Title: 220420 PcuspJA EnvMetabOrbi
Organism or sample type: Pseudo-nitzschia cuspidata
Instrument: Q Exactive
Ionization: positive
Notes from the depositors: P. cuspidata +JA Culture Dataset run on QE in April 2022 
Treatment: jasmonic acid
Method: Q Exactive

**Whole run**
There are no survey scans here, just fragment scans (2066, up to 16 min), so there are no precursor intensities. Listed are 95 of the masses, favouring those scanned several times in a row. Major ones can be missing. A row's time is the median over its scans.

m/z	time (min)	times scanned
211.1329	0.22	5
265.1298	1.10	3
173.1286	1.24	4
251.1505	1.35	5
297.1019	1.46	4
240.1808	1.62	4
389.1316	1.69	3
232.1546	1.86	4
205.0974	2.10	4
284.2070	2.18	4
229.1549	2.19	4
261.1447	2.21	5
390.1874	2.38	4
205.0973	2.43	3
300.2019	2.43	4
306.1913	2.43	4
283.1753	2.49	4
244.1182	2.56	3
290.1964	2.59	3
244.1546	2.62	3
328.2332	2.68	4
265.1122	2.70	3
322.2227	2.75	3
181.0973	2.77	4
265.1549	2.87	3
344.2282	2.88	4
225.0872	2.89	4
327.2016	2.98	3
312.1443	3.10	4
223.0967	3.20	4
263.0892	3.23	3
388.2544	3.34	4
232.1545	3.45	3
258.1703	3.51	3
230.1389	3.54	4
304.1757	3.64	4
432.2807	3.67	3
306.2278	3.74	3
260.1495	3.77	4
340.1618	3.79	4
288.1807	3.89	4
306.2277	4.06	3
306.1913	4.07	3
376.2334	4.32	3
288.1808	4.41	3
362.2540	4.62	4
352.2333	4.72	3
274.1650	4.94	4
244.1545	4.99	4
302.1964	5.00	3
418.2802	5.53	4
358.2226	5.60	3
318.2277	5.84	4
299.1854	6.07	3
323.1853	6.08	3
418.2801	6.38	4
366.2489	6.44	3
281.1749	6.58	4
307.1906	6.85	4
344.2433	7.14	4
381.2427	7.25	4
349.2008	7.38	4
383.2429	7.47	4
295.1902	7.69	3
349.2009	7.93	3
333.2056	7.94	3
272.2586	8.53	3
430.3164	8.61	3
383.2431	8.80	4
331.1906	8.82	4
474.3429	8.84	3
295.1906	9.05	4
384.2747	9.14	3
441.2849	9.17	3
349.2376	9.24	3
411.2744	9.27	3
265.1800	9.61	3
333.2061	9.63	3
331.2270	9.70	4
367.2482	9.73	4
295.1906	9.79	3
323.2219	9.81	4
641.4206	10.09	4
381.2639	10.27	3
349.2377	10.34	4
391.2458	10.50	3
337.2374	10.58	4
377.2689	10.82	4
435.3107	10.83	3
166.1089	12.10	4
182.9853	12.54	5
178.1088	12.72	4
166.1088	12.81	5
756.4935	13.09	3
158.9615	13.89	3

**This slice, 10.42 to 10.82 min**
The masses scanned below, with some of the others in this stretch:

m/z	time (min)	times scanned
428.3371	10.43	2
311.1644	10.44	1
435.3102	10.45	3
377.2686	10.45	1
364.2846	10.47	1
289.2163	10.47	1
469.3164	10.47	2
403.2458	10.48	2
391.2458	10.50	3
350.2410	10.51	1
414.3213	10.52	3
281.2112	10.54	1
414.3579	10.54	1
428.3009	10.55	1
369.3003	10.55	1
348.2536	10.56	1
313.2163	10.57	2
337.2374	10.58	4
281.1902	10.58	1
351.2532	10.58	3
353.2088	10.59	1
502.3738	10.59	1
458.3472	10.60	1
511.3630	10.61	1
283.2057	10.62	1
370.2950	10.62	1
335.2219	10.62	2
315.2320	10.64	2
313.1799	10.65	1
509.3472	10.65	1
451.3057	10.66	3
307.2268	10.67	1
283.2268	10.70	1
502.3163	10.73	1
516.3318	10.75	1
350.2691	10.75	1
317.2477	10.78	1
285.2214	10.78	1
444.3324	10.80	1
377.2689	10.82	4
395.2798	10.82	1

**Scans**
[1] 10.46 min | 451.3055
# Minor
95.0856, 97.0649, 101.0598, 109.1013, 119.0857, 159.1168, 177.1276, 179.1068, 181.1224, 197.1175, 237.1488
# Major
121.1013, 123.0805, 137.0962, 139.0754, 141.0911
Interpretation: Best ion formula, uncertain: C26H43O6+.
Peak assignments: 237.1488: C14H21O3+; 197.1175: C11H17O3+; 181.1224: C11H17O2+; 179.1068: C11H15O2+; 177.1276: C12H17O+; 141.0911: C8H13O2+; 139.0754: C8H11O2+; 119.0857: C9H11+; 109.1013: C8H13+; 101.0598: C5H9O2+; 97.0649: C6H9O+; 95.0856: C7H11+
Structure candidates for C26H42O6 [M+H]+, most likely first: Strasseriolide C, CC1=CC(C)C(=O)CC(O)C(C)=CC(C)CC(C)CCC(C(C)C(=O)O)OC(=O)C(C)C1, p=10%; other, p=90%

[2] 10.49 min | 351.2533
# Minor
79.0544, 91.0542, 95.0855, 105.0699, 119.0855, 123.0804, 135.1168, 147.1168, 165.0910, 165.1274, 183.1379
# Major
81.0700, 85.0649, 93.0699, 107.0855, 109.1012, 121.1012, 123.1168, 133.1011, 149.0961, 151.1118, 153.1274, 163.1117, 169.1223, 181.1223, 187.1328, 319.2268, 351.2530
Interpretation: Composition C21H35O4+; not identified further.
Peak assignments: 351.2530: precursor; 319.2268: C20H31O3+; 187.1328: C10H19O3+; 183.1379: C11H19O2+; 181.1223: C11H17O2+; 169.1223: C10H17O2+; 165.1274: C11H17O+; 165.0910: C10H13O2+; 163.1117: C11H15O+; 153.1274: C10H17O+; 151.1118: C10H15O+; 149.0961: C10H13O+; 147.1168: C11H15+; 135.1168: C10H15+; 123.1168: C9H15+; 119.0855: C9H11+; 109.1012: C8H13+; 107.0855: C8H11+; 105.0699: C8H9+; 95.0855: C7H11+; 93.0699: C7H9+; 91.0542: C7H7+; 85.0649: C5H9O+; 81.0700: C6H9+; 79.0544: C6H7+

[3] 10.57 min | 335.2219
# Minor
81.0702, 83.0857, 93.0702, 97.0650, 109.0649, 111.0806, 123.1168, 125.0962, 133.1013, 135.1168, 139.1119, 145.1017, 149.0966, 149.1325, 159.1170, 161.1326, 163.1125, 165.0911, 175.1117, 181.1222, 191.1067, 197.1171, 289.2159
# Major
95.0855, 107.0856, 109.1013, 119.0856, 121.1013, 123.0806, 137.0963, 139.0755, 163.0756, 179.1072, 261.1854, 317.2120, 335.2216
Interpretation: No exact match. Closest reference: FA 18:2;O3 ([M+H-2H2O]+ 293.2111), shifted by +42.0106 (+C2H2O). That gives C20H31O4+. The formula is firmer than the structure.
Peak assignments: 335.2216: precursor; 317.2120: C20H29O3+; 289.2159: C19H29O2+; 191.1067: C12H15O2+; 179.1072: C11H15O2+; 175.1117: C12H15O+; 165.0911: C10H13O2+; 163.1125: C11H15O+; 163.0756: C10H11O2+; 161.1326: C12H17+; 149.1325: C11H17+; 149.0966: C10H13O+; 145.1017: C11H13+; 139.1119: C9H15O+; 139.0755: C8H11O2+; 135.1168: C10H15+; 125.0962: C8H13O+; 123.1168: C9H15+; 119.0856: C9H11+; 111.0806: C7H11O+; 109.1013: C8H13+; 109.0649: C7H9O+; 107.0856: C8H11+; 97.0650: C6H9O+; 95.0855: C7H11+; 93.0702: C7H9+; 83.0857: C6H11+; 81.0702: C6H9+

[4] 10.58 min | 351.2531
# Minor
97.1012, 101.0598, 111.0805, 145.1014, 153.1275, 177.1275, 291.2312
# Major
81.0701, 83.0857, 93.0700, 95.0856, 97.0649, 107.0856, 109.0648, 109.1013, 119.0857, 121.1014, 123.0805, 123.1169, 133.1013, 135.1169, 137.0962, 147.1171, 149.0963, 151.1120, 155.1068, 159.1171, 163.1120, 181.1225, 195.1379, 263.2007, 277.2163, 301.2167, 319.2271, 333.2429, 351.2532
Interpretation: Composition C21H35O4+; not identified further.
Peak assignments: 351.2532: precursor; 333.2429: C21H33O3+; 319.2271: C20H31O3+; 301.2167: C20H29O2+; 291.2312: C19H31O2+; 277.2163: C18H29O2+; 263.2007: C17H27O2+; 195.1379: C12H19O2+; 181.1225: C11H17O2+; 177.1275: C12H17O+; 163.1120: C11H15O+; 155.1068: C9H15O2+; 153.1275: C10H17O+; 151.1120: C10H15O+; 149.0963: C10H13O+; 147.1171: C11H15+; 145.1014: C11H13+; 135.1169: C10H15+; 123.1169: C9H15+; 119.0857: C9H11+; 111.0805: C7H11O+; 109.1013: C8H13+; 109.0648: C7H9O+; 107.0856: C8H11+; 101.0598: C5H9O2+; 97.1012: C7H13+; 97.0649: C6H9O+; 95.0856: C7H11+; 93.0700: C7H9+; 83.0857: C6H11+; 81.0701: C6H9+

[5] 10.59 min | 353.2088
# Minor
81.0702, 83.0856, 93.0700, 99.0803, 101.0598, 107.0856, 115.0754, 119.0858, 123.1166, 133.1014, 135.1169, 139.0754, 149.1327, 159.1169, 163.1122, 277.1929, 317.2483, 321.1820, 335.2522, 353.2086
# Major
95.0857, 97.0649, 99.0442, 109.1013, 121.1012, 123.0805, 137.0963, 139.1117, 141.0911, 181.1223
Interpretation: Best ion formula, uncertain: C21H30NaO3+.
Peak assignments: 353.2086: precursor; 321.1820: C20H26NaO2+; 181.1223: C11H17O2+; 163.1122: C11H15O+; 149.1327: C11H17+; 141.0911: C8H13O2+; 139.1117: C9H15O+; 139.0754: C8H11O2+; 135.1169: C10H15+; 123.1166: C9H15+; 119.0858: C9H11+; 115.0754: C6H11O2+; 109.1013: C8H13+; 107.0856: C8H11+; 101.0598: C5H9O2+; 99.0803: C6H11O+; 99.0442: C5H7O2+; 97.0649: C6H9O+; 95.0857: C7H11+; 93.0700: C7H9+; 83.0856: C6H11+; 81.0702: C6H9+

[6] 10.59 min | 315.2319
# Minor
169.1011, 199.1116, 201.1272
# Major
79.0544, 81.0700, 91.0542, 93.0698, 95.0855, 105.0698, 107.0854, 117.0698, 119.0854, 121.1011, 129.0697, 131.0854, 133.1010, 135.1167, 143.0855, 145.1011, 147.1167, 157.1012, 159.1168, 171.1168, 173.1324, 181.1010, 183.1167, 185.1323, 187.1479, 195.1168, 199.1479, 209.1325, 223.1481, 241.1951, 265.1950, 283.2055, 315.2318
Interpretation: A weak lead: FA 20:5;O methyl ester, C21H32O3, [M+H-H2O]+.
Peak assignments: 315.2318: precursor; 283.2055: C20H27O+; 265.1950: C20H25+; 241.1951: C18H25+; 201.1272: C14H17O+; 199.1479: C15H19+; 199.1116: C14H15O+; 187.1479: C14H19+; 185.1323: C14H17+; 183.1167: C14H15+; 173.1324: C13H17+; 171.1168: C13H15+; 169.1011: C13H13+; 157.1012: C12H13+; 147.1167: C11H15+; 145.1011: C11H13+; 143.0855: C11H11+; 135.1167: C10H15+; 131.0854: C10H11+; 129.0697: C10H9+; 119.0854: C9H11+; 117.0698: C9H9+; 107.0854: C8H11+; 105.0698: C8H9+; 95.0855: C7H11+; 93.0698: C7H9+; 91.0542: C7H7+; 81.0700: C6H9+; 79.0544: C6H7+

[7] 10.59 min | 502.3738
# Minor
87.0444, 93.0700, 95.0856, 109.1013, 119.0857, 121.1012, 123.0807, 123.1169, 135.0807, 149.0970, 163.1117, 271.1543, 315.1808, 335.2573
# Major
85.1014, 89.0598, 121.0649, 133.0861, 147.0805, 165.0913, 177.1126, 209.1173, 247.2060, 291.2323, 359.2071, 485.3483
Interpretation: Ion C27H52NO7+, likely [M+NH4]+ of C27H48O7; structure open.
Peak assignments: 485.3483: C27H49O7+; 359.2071: C18H31O7+; 315.1808: C16H27O6+; 271.1543: C14H23O5+; 247.2060: C17H27O+; 209.1173: C12H17O3+; 165.0913: C10H13O2+; 163.1117: C11H15O+; 149.0970: C10H13O+; 147.0805: C10H11O+; 135.0807: C9H11O+; 123.1169: C9H15+; 121.0649: C8H9O+; 119.0857: C9H11+; 109.1013: C8H13+; 95.0856: C7H11+; 93.0700: C7H9+; 87.0444: C4H7O2+; 85.1014: C6H13+
Structure candidates for C27H48O7 [M+NH4]+, most likely first: CCCCCCC(C)(C)c1ccc(OCCOCCOCCOCCOCCOCCO)cc1, p=21%; CCCCCCCCCc1ccc(OCCOCCOCCOCCOCCOCCO)cc1, p=14%; other, p=65%

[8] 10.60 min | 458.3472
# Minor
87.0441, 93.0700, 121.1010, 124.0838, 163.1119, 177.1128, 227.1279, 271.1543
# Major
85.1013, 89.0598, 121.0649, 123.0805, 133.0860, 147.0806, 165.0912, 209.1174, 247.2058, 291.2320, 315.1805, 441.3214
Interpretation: Ion C25H48NO6+, likely [M+NH4]+ of C25H44O6; structure open. Likely class: Benzene and substituted derivatives.
Peak assignments: 441.3214: C25H45O6+; 315.1805: C16H27O6+; 271.1543: C14H23O5+; 247.2058: C17H27O+; 227.1279: C12H19O4+; 209.1174: C12H17O3+; 165.0912: C10H13O2+; 163.1119: C11H15O+; 147.0806: C10H11O+; 121.0649: C8H9O+; 93.0700: C7H9+; 87.0441: C4H7O2+; 85.1013: C6H13+
Structure candidates for C25H44O6 [M+NH4]+, most likely first: CCCCCCC(C)(C)c1ccc(OCCOCCOCCOCCOCCO)cc1, p=28%; CCCCCCCCCc1ccc(OCCOCCOCCOCCOCCO)cc1, p=14%; other, p=58%

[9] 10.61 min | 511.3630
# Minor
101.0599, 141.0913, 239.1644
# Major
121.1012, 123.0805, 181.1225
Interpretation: Ranked ion formulas (unconfirmed): C29H51O7+, score 0.83. If right, neutral C29H50O7, [M+H]+. If C29H51O7+: fragments: 239.1644 C14H23O3+, 181.1225 C11H17O2+, 141.0913 C8H13O2+, 101.0599 C5H9O2+.

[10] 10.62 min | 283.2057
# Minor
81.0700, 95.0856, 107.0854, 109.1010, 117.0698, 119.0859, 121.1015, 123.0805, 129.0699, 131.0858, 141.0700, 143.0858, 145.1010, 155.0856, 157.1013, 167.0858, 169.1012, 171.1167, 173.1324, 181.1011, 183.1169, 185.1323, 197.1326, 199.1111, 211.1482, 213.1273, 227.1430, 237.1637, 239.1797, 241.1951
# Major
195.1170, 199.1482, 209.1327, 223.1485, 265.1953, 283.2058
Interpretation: Composition C20H27O+; not identified further.
Peak assignments: 283.2058: precursor; 265.1953: C20H25+; 241.1951: C18H25+; 239.1797: C18H23+; 237.1637: C18H21+; 227.1430: C16H19O+; 223.1485: C17H19+; 213.1273: C15H17O+; 211.1482: C16H19+; 209.1327: C16H17+; 199.1482: C15H19+; 199.1111: C14H15O+; 197.1326: C15H17+; 195.1170: C15H15+; 185.1323: C14H17+; 183.1169: C14H15+; 181.1011: C14H13+; 173.1324: C13H17+; 171.1167: C13H15+; 169.1012: C13H13+; 167.0858: C13H11+; 157.1013: C12H13+; 155.0856: C12H11+; 145.1010: C11H13+; 143.0858: C11H11+; 141.0700: C11H9+; 131.0858: C10H11+; 129.0699: C10H9+; 119.0859: C9H11+; 117.0698: C9H9+; 109.1010: C8H13+; 107.0854: C8H11+; 95.0856: C7H11+; 81.0700: C6H9+

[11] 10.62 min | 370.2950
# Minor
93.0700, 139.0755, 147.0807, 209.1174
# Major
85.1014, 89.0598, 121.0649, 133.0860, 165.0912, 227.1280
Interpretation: Ion C21H40NO4+, likely [M+NH4]+ of C21H36O4; structure open. Likely class: Phenol ethers.
Peak assignments: 227.1280: C12H19O4+; 165.0912: C10H13O2+; 147.0807: C10H11O+; 139.0755: C8H11O2+; 121.0649: C8H9O+; 93.0700: C7H9+; 85.1014: C6H13+
Structure candidates for C21H36O4 [M+NH4]+, most likely first: CCCCCCC(C)(C)c1ccc(OCCOCCOCCO)cc1, p=29%; other, p=71%

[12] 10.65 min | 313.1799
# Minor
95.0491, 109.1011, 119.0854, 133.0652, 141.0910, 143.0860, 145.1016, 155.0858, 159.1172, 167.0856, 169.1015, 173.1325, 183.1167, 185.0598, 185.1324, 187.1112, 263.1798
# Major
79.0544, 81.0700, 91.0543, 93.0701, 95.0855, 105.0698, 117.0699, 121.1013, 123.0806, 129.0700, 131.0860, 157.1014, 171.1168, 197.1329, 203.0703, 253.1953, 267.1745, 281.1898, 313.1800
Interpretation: Composition C20H25O3+; not identified further.
Peak assignments: 313.1800: precursor; 267.1745: C19H23O+; 203.0703: C12H11O3+; 197.1329: C15H17+; 187.1112: C13H15O+; 185.1324: C14H17+; 185.0598: C12H9O2+; 183.1167: C14H15+; 173.1325: C13H17+; 171.1168: C13H15+; 169.1015: C13H13+; 167.0856: C13H11+; 157.1014: C12H13+; 155.0858: C12H11+; 145.1016: C11H13+; 143.0860: C11H11+; 141.0910: C8H13O2+; 133.0652: C9H9O+; 131.0860: C10H11+; 129.0700: C10H9+; 119.0854: C9H11+; 117.0699: C9H9+; 109.1011: C8H13+; 105.0698: C8H9+; 95.0855: C7H11+; 95.0491: C6H7O+; 93.0701: C7H9+; 91.0543: C7H7+; 81.0700: C6H9+; 79.0544: C6H7+

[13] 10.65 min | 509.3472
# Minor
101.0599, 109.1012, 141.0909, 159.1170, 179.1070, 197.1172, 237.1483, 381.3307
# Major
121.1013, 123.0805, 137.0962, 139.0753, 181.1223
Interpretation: Best ion formula, uncertain: C29H49O7+.
Peak assignments: 237.1483: C14H21O3+; 197.1172: C11H17O3+; 181.1223: C11H17O2+; 179.1070: C11H15O2+; 141.0909: C8H13O2+; 139.0753: C8H11O2+; 109.1012: C8H13+; 101.0599: C5H9O2+

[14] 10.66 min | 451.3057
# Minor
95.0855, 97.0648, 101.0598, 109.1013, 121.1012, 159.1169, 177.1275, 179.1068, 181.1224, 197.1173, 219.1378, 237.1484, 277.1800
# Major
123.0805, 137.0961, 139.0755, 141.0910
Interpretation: Best ion formula, uncertain: C26H43O6+.
Peak assignments: 277.1800: C17H25O3+; 237.1484: C14H21O3+; 219.1378: C14H19O2+; 197.1173: C11H17O3+; 181.1224: C11H17O2+; 179.1068: C11H15O2+; 177.1275: C12H17O+; 141.0910: C8H13O2+; 139.0755: C8H11O2+; 109.1013: C8H13+; 101.0598: C5H9O2+; 97.0648: C6H9O+; 95.0855: C7H11+

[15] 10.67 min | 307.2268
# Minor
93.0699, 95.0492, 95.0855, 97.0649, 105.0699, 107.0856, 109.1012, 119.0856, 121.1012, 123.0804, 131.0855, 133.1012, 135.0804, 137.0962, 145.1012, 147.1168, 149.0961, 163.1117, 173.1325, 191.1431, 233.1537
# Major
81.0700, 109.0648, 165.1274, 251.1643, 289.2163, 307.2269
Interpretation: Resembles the [M+H]+ spectrum of FA 18:3 (m/z 279.2319); the precursor differs by +CO. Likely C19H30O3, observed as [M+H]+. The scaffold is a hypothesis.
Peak assignments: 307.2269: precursor; 289.2163: C19H29O2+; 251.1643: C15H23O3+; 191.1431: C13H19O+; 173.1325: C13H17+; 165.1274: C11H17O+; 163.1117: C11H15O+; 149.0961: C10H13O+; 147.1168: C11H15+; 145.1012: C11H13+; 135.0804: C9H11O+; 131.0855: C10H11+; 119.0856: C9H11+; 109.1012: C8H13+; 109.0648: C7H9O+; 107.0856: C8H11+; 105.0699: C8H9+; 97.0649: C6H9O+; 95.0855: C7H11+; 95.0492: C6H7O+; 93.0699: C7H9+; 81.0700: C6H9+

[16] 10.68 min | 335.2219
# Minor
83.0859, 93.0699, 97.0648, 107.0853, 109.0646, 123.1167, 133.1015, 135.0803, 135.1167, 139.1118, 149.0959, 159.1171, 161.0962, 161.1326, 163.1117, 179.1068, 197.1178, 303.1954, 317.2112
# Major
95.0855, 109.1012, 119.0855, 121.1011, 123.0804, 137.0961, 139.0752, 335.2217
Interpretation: Composition C20H31O4+; not identified further.
Peak assignments: 335.2217: precursor; 317.2112: C20H29O3+; 303.1954: C19H27O3+; 197.1178: C11H17O3+; 179.1068: C11H15O2+; 163.1117: C11H15O+; 161.1326: C12H17+; 161.0962: C11H13O+; 149.0959: C10H13O+; 139.1118: C9H15O+; 139.0752: C8H11O2+; 135.1167: C10H15+; 135.0803: C9H11O+; 123.1167: C9H15+; 119.0855: C9H11+; 109.1012: C8H13+; 109.0646: C7H9O+; 107.0853: C8H11+; 97.0648: C6H9O+; 95.0855: C7H11+; 93.0699: C7H9+; 83.0859: C6H11+

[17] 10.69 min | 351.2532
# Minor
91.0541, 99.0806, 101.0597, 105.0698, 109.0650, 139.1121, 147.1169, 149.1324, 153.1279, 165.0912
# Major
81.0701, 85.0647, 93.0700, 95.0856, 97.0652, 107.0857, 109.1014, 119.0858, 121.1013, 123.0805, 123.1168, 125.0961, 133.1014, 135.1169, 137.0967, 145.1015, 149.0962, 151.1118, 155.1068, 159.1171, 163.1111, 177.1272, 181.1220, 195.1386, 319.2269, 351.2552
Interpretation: Ion C21H35O4+, likely [M+H]+ of C21H34O4; structure open.
Peak assignments: 351.2552: precursor; 319.2269: C20H31O3+; 195.1386: C12H19O2+; 181.1220: C11H17O2+; 177.1272: C12H17O+; 165.0912: C10H13O2+; 163.1111: C11H15O+; 155.1068: C9H15O2+; 153.1279: C10H17O+; 151.1118: C10H15O+; 149.1324: C11H17+; 149.0962: C10H13O+; 147.1169: C11H15+; 145.1015: C11H13+; 139.1121: C9H15O+; 135.1169: C10H15+; 125.0961: C8H13O+; 123.1168: C9H15+; 119.0858: C9H11+; 109.1014: C8H13+; 109.0650: C7H9O+; 107.0857: C8H11+; 105.0698: C8H9+; 101.0597: C5H9O2+; 99.0806: C6H11O+; 97.0652: C6H9O+; 95.0856: C7H11+; 93.0700: C7H9+; 91.0541: C7H7+; 85.0647: C5H9O+; 81.0701: C6H9+

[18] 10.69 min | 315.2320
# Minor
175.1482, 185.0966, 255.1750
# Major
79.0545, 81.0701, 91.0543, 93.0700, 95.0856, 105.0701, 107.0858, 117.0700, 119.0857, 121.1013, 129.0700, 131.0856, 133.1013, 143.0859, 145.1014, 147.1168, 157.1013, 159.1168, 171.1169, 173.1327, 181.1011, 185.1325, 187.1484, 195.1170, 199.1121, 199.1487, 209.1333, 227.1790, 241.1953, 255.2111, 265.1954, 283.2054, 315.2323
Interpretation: A weak lead: FA 20:5;O methyl ester, C21H32O3, [M+H-H2O]+.
Peak assignments: 315.2323: precursor; 283.2054: C20H27O+; 265.1954: C20H25+; 255.2111: C19H27+; 255.1750: C18H23O+; 241.1953: C18H25+; 227.1790: C17H23+; 199.1487: C15H19+; 199.1121: C14H15O+; 187.1484: C14H19+; 185.1325: C14H17+; 185.0966: C13H13O+; 175.1482: C13H19+; 173.1327: C13H17+; 171.1169: C13H15+; 157.1013: C12H13+; 147.1168: C11H15+; 145.1014: C11H13+; 143.0859: C11H11+; 131.0856: C10H11+; 129.0700: C10H9+; 119.0857: C9H11+; 117.0700: C9H9+; 107.0858: C8H11+; 105.0701: C8H9+; 95.0856: C7H11+; 93.0700: C7H9+; 91.0543: C7H7+; 81.0701: C6H9+; 79.0545: C6H7+

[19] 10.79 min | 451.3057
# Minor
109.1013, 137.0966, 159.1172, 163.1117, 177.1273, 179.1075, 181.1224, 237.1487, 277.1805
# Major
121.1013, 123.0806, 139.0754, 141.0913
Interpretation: Best ion formula, uncertain: C26H43O6+.
Peak assignments: 277.1805: C17H25O3+; 237.1487: C14H21O3+; 181.1224: C11H17O2+; 179.1075: C11H15O2+; 177.1273: C12H17O+; 163.1117: C11H15O+; 141.0913: C8H13O2+; 139.0754: C8H11O2+; 109.1013: C8H13+
Structure candidates for C26H42O6 [M+H]+, most likely first: Strasseriolide C, CC1=CC(C)C(=O)CC(O)C(C)=CC(C)CC(C)CCC(C(C)C(=O)O)OC(=O)C(C)C1, p=10%; other, p=90%

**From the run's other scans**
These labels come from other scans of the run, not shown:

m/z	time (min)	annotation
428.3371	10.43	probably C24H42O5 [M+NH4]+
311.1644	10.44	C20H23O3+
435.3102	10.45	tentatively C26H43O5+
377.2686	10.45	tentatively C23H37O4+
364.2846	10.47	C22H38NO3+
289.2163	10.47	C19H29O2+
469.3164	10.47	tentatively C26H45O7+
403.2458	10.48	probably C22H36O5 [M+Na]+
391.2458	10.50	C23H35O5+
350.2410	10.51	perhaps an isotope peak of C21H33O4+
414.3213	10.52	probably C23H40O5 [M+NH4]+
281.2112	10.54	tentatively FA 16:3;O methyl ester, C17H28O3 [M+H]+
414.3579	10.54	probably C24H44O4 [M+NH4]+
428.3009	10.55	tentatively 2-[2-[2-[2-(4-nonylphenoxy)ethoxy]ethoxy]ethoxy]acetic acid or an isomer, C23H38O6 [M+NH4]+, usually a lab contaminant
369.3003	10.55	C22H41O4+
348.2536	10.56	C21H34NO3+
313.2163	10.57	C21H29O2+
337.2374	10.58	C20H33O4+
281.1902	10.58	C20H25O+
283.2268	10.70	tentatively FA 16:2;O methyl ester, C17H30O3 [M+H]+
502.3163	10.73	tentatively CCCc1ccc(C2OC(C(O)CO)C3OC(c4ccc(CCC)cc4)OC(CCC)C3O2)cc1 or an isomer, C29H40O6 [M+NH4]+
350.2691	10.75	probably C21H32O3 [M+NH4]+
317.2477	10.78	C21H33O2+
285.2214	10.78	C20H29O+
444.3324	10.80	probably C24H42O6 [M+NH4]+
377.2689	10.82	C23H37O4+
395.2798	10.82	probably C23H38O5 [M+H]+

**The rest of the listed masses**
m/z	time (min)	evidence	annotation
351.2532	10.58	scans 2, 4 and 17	probably C21H34O4 [M+H]+
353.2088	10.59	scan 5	tentatively C21H30NaO3+
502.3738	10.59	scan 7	probably C27H48O7 [M+NH4]+
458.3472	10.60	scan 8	probably C25H44O6 [M+NH4]+
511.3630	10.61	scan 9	unassigned
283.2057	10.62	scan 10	C20H27O+
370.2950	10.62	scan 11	probably C21H36O4 [M+NH4]+
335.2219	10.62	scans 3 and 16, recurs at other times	C20H31O4+ (perhaps background, or a peak's tail)
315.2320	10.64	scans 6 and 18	tentatively FA 20:5;O methyl ester, C21H32O3 [M+H-H2O]+
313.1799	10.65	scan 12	C20H25O3+
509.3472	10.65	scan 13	tentatively C29H49O7+
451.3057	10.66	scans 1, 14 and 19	tentatively C26H43O6+
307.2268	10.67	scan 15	probably C19H30O3 [M+H]+
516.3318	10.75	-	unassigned